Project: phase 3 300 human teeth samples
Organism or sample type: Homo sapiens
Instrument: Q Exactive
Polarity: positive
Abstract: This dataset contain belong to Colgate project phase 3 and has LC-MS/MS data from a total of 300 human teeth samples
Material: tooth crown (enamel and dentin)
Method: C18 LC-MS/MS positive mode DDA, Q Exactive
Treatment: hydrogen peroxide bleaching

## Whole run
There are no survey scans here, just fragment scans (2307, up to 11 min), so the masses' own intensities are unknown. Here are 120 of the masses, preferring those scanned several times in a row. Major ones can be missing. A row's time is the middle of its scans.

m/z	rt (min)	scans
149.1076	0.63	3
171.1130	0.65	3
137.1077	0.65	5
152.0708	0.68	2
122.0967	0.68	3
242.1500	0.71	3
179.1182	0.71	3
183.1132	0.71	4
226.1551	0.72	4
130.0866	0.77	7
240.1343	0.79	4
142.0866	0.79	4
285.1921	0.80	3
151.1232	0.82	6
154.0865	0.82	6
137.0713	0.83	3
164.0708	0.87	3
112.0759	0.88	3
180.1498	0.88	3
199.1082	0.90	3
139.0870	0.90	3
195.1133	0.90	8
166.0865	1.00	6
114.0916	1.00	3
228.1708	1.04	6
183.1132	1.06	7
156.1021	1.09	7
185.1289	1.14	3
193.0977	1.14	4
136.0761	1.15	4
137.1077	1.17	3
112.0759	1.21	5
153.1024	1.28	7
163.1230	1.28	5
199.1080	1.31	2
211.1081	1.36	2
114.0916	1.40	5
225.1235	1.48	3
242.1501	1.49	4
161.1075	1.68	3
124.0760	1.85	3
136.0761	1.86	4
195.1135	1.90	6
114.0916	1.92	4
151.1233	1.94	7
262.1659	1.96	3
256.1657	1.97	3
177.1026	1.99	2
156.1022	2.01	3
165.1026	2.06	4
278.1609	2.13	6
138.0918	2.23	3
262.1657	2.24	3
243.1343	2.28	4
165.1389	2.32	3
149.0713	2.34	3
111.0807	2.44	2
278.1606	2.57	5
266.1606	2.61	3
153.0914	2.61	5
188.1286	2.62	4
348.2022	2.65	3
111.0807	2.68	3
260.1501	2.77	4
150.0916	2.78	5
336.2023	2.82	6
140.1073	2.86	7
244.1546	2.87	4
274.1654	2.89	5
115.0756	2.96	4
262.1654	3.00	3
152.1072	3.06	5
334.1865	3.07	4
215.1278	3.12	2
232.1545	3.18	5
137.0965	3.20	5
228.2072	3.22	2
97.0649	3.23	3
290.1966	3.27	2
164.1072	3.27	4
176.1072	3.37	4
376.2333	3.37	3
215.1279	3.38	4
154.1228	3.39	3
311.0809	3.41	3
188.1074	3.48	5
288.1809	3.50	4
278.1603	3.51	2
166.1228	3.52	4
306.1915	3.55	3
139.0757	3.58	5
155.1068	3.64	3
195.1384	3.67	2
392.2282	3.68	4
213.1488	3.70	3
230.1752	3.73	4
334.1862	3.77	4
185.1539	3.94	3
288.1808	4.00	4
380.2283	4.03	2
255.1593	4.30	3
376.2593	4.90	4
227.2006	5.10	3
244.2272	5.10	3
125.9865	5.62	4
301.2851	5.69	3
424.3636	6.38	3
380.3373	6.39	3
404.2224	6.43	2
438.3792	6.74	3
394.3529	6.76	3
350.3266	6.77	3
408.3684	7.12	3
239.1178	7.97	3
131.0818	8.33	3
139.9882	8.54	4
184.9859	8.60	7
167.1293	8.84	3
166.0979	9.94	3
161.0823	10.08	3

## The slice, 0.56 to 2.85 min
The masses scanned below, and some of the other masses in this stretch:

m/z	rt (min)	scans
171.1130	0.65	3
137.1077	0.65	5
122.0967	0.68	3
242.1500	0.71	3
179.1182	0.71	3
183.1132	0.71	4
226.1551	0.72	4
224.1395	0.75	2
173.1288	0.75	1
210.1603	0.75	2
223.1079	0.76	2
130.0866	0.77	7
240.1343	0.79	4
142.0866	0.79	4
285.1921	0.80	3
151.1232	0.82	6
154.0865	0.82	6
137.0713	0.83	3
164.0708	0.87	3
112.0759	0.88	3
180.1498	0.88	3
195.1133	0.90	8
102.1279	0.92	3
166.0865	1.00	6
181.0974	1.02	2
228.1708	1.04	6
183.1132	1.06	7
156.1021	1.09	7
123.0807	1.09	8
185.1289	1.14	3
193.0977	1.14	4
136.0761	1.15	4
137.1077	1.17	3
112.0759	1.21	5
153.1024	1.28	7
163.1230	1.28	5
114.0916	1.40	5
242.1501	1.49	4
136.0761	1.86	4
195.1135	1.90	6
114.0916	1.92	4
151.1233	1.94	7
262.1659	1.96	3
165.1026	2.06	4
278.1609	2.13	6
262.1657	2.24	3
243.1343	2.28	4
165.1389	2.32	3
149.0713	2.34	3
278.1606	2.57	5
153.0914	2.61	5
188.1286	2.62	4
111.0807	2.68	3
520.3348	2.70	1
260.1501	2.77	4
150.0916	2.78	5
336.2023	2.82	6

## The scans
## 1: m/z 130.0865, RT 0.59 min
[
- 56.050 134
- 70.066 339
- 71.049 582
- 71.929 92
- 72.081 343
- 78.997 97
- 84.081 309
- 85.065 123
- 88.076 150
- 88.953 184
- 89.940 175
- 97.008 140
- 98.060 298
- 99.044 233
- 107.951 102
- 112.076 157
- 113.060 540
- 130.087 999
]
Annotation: Likely formula C6H11NO2 ([M+H]+, ion C6H12NO2+). Estimated probability 0.73.
Assigned peaks: 130.087 precursor | 113.060 C6H9O2+ | 112.076 C6H10NO+ | 99.044 C5H7O2+ | 98.060 C5H8NO+ | 88.076 C4H10NO+ | 85.065 C5H9O+ | 84.081 C5H10N+ | 72.081 C4H10N+ | 71.049 C4H7O+ | 70.066 C4H8N+ | 56.050 C3H6N+

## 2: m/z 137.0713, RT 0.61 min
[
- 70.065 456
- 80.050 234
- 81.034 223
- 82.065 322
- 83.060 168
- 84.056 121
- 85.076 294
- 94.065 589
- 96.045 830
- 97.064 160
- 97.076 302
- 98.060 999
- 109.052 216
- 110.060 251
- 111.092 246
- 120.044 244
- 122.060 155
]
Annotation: Best ion formula, uncertain: C7H9N2O+. Estimated probability 0.77.
Assigned peaks: 120.044 C7H6NO+ | 110.060 C6H8NO+ | 109.052 C6H7NO+• | 98.060 C5H8NO+ | 96.045 C5H6NO+ | 94.065 C6H8N+ | 83.060 C4H7N2+ | 82.065 C5H8N+ | 81.034 C5H5O+ | 80.050 C5H6N+ | 70.065 C4H8N+

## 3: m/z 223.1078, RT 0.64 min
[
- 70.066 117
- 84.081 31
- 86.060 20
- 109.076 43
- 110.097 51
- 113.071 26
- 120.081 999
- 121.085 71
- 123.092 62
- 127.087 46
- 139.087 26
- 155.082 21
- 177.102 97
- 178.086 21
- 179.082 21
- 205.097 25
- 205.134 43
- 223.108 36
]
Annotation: Composition C11H15N2O3+; not identified further. Estimated probability 1.00. Class: Carboxylic acids and derivatives.
Assigned peaks: 223.108 precursor | 177.102 C10H13N2O+ | 127.087 C6H11N2O+ | 123.092 C7H11N2+ | 120.081 C8H10N+ | 110.097 C7H12N+ | 109.076 C6H9N2+ | 70.066 C4H8N+

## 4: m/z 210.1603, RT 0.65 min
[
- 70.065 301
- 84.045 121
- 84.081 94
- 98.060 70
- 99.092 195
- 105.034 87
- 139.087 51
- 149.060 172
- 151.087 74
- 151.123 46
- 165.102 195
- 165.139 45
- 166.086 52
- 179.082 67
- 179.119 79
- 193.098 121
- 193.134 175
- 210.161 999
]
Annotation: Composition C11H20N3O+; not identified further. Estimated probability 0.91.
Assigned peaks: 210.161 precursor | 193.134 C11H17N2O+ | 179.119 C10H15N2O+ | 165.139 C10H17N2+ | 165.102 C9H13N2O+ | 151.123 C9H15N2+ | 151.087 C8H11N2O+ | 139.087 C7H11N2O+ | 105.034 C7H5O+ | 99.092 C5H11N2+ | 98.060 C5H8NO+ | 84.081 C5H10N+ | 84.045 C4H6NO+ | 70.065 C4H8N+

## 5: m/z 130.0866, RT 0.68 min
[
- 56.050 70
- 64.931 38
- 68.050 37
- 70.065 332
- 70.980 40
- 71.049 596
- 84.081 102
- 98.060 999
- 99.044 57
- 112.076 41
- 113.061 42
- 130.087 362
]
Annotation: Likely formula C6H11NO2 ([M+H]+, ion C6H12NO2+). Estimated probability 0.76.
Assigned peaks: 130.087 precursor | 113.061 C6H9O2+ | 112.076 C6H10NO+ | 99.044 C5H7O2+ | 98.060 C5H8NO+ | 84.081 C5H10N+ | 71.049 C4H7O+ | 70.065 C4H8N+ | 56.050 C3H6N+

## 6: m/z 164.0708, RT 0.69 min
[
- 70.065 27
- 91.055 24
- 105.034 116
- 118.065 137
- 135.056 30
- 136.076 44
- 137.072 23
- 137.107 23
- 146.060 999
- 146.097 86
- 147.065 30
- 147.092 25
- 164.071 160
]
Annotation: Composition C9H10NO2+; not identified further. Estimated probability 1.00.
Assigned peaks: 164.071 precursor | 146.060 C9H8NO+ | 136.076 C8H10NO+ | 118.065 C8H8N+ | 105.034 C7H5O+

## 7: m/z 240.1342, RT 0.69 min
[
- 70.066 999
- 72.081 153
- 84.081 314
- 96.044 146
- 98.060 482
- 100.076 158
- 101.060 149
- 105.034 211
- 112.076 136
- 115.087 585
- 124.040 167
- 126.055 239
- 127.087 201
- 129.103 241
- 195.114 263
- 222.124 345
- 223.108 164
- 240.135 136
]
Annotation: Composition C11H18N3O3+; not identified further. Estimated probability 0.91. Class: Carboxylic acids and derivatives.
Assigned peaks: 240.135 precursor | 223.108 C11H15N2O3+ | 222.124 C11H16N3O2+ | 195.114 C10H15N2O2+ | 129.103 C6H13N2O+ | 127.087 C6H11N2O+ | 126.055 C6H8NO2+ | 124.040 C6H6NO2+ | 115.087 C5H11N2O+ | 112.076 C6H10NO+ | 105.034 C7H5O+ | 101.060 C5H9O2+ | 100.076 C5H10NO+ | 98.060 C5H8NO+ | 96.044 C5H6NO+ | 84.081 C5H10N+ | 72.081 C4H10N+ | 70.066 C4H8N+

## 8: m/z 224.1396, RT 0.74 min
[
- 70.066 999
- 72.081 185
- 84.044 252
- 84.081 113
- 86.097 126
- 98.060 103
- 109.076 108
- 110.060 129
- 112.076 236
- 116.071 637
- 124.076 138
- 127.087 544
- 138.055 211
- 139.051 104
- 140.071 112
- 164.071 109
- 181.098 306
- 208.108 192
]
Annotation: Composition C11H18N3O2+; not identified further. Estimated probability 0.91.
Assigned peaks: 208.108 C10H14N3O2+ | 181.098 C9H13N2O2+ | 164.071 C9H10NO2+ | 140.071 C7H10NO2+ | 139.051 C6H7N2O2+ | 138.055 C7H8NO2+ | 127.087 C6H11N2O+ | 124.076 C7H10NO+ | 116.071 C5H10NO2+ | 112.076 C6H10NO+ | 110.060 C6H8NO+ | 109.076 C6H9N2+ | 98.060 C5H8NO+ | 86.097 C5H12N+ | 84.081 C5H10N+ | 84.044 C4H6NO+ | 72.081 C4H10N+ | 70.066 C4H8N+

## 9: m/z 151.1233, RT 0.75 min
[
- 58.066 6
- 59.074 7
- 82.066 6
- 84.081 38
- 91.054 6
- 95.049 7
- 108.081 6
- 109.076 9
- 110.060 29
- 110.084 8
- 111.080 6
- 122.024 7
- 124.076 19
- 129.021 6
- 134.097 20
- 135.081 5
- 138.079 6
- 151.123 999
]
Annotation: Composition C9H15N2+; not identified further. Estimated probability 0.99.
Assigned peaks: 151.123 precursor | 134.097 C9H12N+ | 109.076 C6H9N2+ | 108.081 C7H10N+ | 91.054 C7H7+ | 84.081 C5H10N+ | 82.066 C5H8N+ | 58.066 C3H8N+

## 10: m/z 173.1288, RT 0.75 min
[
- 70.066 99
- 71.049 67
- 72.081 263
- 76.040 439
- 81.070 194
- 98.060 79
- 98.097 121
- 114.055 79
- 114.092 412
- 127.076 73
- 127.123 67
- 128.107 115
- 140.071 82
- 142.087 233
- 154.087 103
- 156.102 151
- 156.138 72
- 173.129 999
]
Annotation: Composition C8H17N2O2+; not identified further. Estimated probability 1.00.
Assigned peaks: 173.129 precursor | 156.102 C8H14NO2+ | 142.087 C7H12NO2+ | 128.107 C7H14NO+ | 127.123 C7H15N2+ | 127.076 C7H11O2+ | 114.092 C6H12NO+ | 114.055 C5H8NO2+ | 98.097 C6H12N+ | 98.060 C5H8NO+ | 81.070 C6H9+ | 76.040 C2H6NO2+ | 72.081 C4H10N+ | 71.049 C4H7O+ | 70.066 C4H8N+

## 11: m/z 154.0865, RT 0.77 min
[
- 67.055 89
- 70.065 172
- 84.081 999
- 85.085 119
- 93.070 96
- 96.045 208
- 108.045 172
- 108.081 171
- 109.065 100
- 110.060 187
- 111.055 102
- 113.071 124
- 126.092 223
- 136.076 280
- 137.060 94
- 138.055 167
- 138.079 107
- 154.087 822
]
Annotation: Composition C8H12NO2+; not identified further. Estimated probability 1.00.
Assigned peaks: 154.087 precursor | 138.055 C7H8NO2+ | 137.060 C8H9O2+ | 136.076 C8H10NO+ | 126.092 C7H12NO+ | 110.060 C6H8NO+ | 109.065 C7H9O+ | 108.081 C7H10N+ | 108.045 C6H6NO+ | 96.045 C5H6NO+ | 93.070 C7H9+ | 84.081 C5H10N+ | 70.065 C4H8N+ | 67.055 C5H7+

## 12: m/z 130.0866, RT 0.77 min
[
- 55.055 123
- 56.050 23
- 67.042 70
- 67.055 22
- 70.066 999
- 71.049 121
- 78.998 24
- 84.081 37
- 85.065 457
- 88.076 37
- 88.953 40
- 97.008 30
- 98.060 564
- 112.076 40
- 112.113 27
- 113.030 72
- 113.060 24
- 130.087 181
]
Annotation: Composition C6H12NO2+; not identified further. Estimated probability 1.00.
Assigned peaks: 130.087 precursor | 98.060 C5H8NO+ | 85.065 C5H9O+ | 71.049 C4H7O+ | 70.066 C4H8N+ | 55.055 C4H7+

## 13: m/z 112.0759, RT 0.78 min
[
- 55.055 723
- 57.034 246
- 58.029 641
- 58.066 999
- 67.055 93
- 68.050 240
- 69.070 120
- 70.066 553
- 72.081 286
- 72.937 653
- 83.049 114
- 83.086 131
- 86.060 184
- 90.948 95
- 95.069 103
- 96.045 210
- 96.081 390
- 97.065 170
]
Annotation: Composition C6H10NO+; not identified further. Estimated probability 0.97.
Assigned peaks: 96.045 C5H6NO+ | 86.060 C4H8NO+ | 83.049 C5H7O+ | 70.066 C4H8N+ | 69.070 C5H9+ | 68.050 C4H6N+ | 67.055 C5H7+ | 58.066 C3H8N+ | 58.029 C2H4NO+ | 57.034 C3H5O+ | 55.055 C4H7+

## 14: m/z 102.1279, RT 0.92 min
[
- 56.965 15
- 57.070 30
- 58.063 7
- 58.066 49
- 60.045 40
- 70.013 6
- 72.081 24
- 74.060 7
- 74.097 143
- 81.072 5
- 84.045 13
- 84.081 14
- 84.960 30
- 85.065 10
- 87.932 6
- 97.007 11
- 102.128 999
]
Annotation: Likely formula C6H15N ([M+H]+, ion C6H16N+). Estimated probability 0.93. Class: Organonitrogen compounds.
Assigned peaks: 102.128 precursor | 74.097 C4H12N+ | 72.081 C4H10N+ | 58.066 C3H8N+ | 57.070 C4H9+
Ranked candidates for C6H15N [M+H]+: Triethylamine, CCN(CC)CC (0.39) | hexylamine, CCCCCCN (0.05) | N,N-dimethylbutylamine, CCCCN(C)C (0.04) | not listed (0.52)

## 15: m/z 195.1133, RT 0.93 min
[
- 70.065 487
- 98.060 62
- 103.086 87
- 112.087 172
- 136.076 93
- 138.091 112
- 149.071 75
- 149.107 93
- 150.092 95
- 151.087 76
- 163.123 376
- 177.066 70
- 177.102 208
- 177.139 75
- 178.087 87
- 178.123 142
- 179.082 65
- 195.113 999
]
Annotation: Composition C10H15N2O2+; not identified further. Estimated probability 0.91.
Assigned peaks: 195.113 precursor | 179.082 C9H11N2O2+ | 178.087 C10H12NO2+ | 177.102 C10H13N2O+ | 151.087 C8H11N2O+ | 150.092 C9H12NO+ | 149.107 C9H13N2+ | 149.071 C8H9N2O+ | 138.091 C8H12NO+ | 136.076 C8H10NO+ | 103.086 C4H11N2O+ | 98.060 C5H8NO+ | 70.065 C4H8N+

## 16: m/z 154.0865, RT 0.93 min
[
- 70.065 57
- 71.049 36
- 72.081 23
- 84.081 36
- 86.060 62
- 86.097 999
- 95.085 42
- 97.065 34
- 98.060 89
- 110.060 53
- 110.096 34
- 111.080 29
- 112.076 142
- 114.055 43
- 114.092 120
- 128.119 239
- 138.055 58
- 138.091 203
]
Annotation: Composition C8H12NO2+; not identified further. Estimated probability 0.96.
Assigned peaks: 138.055 C7H8NO2+ | 114.055 C5H8NO2+ | 112.076 C6H10NO+ | 110.060 C6H8NO+ | 98.060 C5H8NO+ | 95.085 C7H11+ | 86.060 C4H8NO+ | 70.065 C4H8N+

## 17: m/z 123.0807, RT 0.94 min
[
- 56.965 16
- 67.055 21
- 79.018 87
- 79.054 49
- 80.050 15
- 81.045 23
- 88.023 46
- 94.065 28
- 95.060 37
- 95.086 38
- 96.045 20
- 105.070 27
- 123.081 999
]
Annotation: Likely formula C8H10O ([M+H]+, ion C8H11O+). Estimated probability 0.93.
Assigned peaks: 123.081 precursor | 105.070 C8H9+ | 95.086 C7H11+ | 79.054 C6H7+ | 79.018 C5H3O+ | 67.055 C5H7+

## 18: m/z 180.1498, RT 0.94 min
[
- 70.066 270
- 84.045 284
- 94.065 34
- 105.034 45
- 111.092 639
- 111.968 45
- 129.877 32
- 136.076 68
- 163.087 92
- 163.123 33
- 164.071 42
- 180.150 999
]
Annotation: Composition C10H18N3+; not identified further. Estimated probability 0.99.
Assigned peaks: 180.150 precursor | 163.123 C10H15N2+ | 111.092 C6H11N2+ | 94.065 C6H8N+ | 70.066 C4H8N+

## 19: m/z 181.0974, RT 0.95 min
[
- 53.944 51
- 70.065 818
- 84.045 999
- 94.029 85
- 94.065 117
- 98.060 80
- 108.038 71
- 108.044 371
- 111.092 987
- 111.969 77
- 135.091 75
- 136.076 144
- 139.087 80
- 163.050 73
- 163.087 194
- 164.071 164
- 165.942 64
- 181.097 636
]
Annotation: Composition C9H13N2O2+; not identified further. Estimated probability 1.00.
Assigned peaks: 181.097 precursor | 164.071 C9H10NO2+ | 163.087 C9H11N2O+ | 139.087 C7H11N2O+ | 136.076 C8H10NO+ | 135.091 C8H11N2+ | 111.092 C6H11N2+ | 108.044 C6H6NO+ | 98.060 C5H8NO+ | 94.065 C6H8N+ | 94.029 C5H4NO+ | 84.045 C4H6NO+ | 70.065 C4H8N+

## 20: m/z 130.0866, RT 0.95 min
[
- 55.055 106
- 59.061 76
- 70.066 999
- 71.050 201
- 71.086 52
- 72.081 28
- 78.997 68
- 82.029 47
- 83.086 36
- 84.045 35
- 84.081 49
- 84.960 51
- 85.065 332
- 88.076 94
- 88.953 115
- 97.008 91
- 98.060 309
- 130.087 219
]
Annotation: Composition C6H12NO2+; not identified further. Estimated probability 1.00.
Assigned peaks: 130.087 precursor | 98.060 C5H8NO+ | 88.076 C4H10NO+ | 85.065 C5H9O+ | 84.081 C5H10N+ | 82.029 C4H4NO+ | 71.086 C5H11+ | 71.050 C4H7O+ | 70.066 C4H8N+ | 55.055 C4H7+

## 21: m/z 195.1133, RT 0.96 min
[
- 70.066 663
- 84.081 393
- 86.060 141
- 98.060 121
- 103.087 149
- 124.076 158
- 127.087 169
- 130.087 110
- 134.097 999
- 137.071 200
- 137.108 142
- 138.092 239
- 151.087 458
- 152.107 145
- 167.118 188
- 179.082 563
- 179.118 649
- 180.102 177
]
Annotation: Best ion formula, uncertain: C10H15N2O2+. Estimated probability 0.78.
Assigned peaks: 179.082 C9H11N2O2+ | 167.118 C9H15N2O+ | 152.107 C9H14NO+ | 151.087 C8H11N2O+ | 138.092 C8H12NO+ | 137.108 C8H13N2+ | 137.071 C7H9N2O+ | 134.097 C9H12N+ | 130.087 C6H12NO2+ | 127.087 C6H11N2O+ | 124.076 C7H10NO+ | 103.087 C4H11N2O+ | 98.060 C5H8NO+ | 86.060 C4H8NO+ | 84.081 C5H10N+ | 70.066 C4H8N+

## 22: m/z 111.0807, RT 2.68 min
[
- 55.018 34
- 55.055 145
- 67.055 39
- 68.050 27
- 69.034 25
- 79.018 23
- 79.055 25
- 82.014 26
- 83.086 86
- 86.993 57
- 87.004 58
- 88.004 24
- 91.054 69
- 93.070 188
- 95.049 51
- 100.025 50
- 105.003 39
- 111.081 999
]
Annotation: Likely formula C7H10O ([M+H]+, ion C7H11O+). Estimated probability 0.79.
Assigned peaks: 111.081 precursor | 95.049 C6H7O+ | 93.070 C7H9+ | 83.086 C6H11+ | 79.055 C6H7+ | 69.034 C4H5O+ | 67.055 C5H7+ | 55.055 C4H7+ | 55.018 C3H3O+

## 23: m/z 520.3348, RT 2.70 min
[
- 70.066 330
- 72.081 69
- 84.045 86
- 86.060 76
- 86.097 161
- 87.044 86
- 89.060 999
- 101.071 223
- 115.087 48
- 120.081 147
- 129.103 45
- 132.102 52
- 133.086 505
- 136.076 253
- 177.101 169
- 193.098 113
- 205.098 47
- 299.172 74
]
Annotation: Best ion formula, uncertain: C22H50NO12+. Estimated probability 0.79. Class: Organooxygen compounds.
Assigned peaks: 299.172 C12H27O8+ | 133.086 C6H13O3+ | 89.060 C4H9O2+ | 87.044 C4H7O2+

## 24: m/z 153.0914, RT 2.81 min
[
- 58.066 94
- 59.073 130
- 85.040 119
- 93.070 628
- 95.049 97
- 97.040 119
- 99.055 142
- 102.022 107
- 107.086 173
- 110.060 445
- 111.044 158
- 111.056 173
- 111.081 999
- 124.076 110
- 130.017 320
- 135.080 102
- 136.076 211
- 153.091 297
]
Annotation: Composition C9H13O2+; not identified further. Estimated probability 0.99.
Assigned peaks: 153.091 precursor | 135.080 C9H11O+ | 111.081 C7H11O+ | 111.044 C6H7O2+ | 107.086 C8H11+ | 95.049 C6H7O+ | 93.070 C7H9+

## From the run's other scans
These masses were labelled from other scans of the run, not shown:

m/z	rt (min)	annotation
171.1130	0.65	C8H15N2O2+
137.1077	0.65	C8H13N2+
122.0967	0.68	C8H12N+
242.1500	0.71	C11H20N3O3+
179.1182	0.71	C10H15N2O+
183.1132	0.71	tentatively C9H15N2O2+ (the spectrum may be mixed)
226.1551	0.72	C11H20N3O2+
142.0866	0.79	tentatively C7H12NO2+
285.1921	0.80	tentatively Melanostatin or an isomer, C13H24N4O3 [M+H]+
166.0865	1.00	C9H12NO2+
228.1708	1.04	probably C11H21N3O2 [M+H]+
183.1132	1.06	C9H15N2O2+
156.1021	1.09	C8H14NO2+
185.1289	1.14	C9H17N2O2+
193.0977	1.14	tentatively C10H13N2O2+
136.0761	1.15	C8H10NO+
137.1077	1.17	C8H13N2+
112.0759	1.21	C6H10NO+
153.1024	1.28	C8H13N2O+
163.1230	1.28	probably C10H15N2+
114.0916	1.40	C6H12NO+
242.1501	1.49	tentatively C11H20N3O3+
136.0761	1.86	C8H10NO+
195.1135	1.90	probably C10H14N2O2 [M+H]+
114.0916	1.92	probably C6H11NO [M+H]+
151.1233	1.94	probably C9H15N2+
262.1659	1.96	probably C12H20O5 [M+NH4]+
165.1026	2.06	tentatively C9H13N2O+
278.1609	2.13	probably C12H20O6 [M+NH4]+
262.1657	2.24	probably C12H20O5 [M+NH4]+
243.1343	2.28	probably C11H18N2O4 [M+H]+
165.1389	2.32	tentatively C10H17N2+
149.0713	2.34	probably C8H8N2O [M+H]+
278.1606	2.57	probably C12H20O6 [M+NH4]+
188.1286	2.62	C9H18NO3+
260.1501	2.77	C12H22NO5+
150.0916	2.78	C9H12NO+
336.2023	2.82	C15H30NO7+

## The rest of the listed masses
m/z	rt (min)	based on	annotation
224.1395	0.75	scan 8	C11H18N3O2+
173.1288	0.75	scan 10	C8H17N2O2+
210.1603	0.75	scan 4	C11H20N3O+
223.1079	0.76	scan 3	C11H15N2O3+
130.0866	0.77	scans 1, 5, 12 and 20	probably C6H11NO2 [M+H]+
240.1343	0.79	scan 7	C11H18N3O3+
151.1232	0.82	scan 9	C9H15N2+
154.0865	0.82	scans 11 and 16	C8H12NO2+
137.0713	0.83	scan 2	tentatively C7H9N2O+
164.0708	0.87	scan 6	C9H10NO2+
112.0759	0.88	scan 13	C6H10NO+
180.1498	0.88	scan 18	C10H18N3+
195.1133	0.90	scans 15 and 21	C10H15N2O2+
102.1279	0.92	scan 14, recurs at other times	probably C6H15N [M+H]+ (perhaps background, or a peak's tail)
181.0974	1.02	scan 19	C9H13N2O2+
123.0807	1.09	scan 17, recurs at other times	probably C8H10O [M+H]+ (perhaps background, or a peak's tail)
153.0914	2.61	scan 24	C9H13O2+
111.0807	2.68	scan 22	probably C7H10O [M+H]+
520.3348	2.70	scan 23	tentatively C22H50NO12+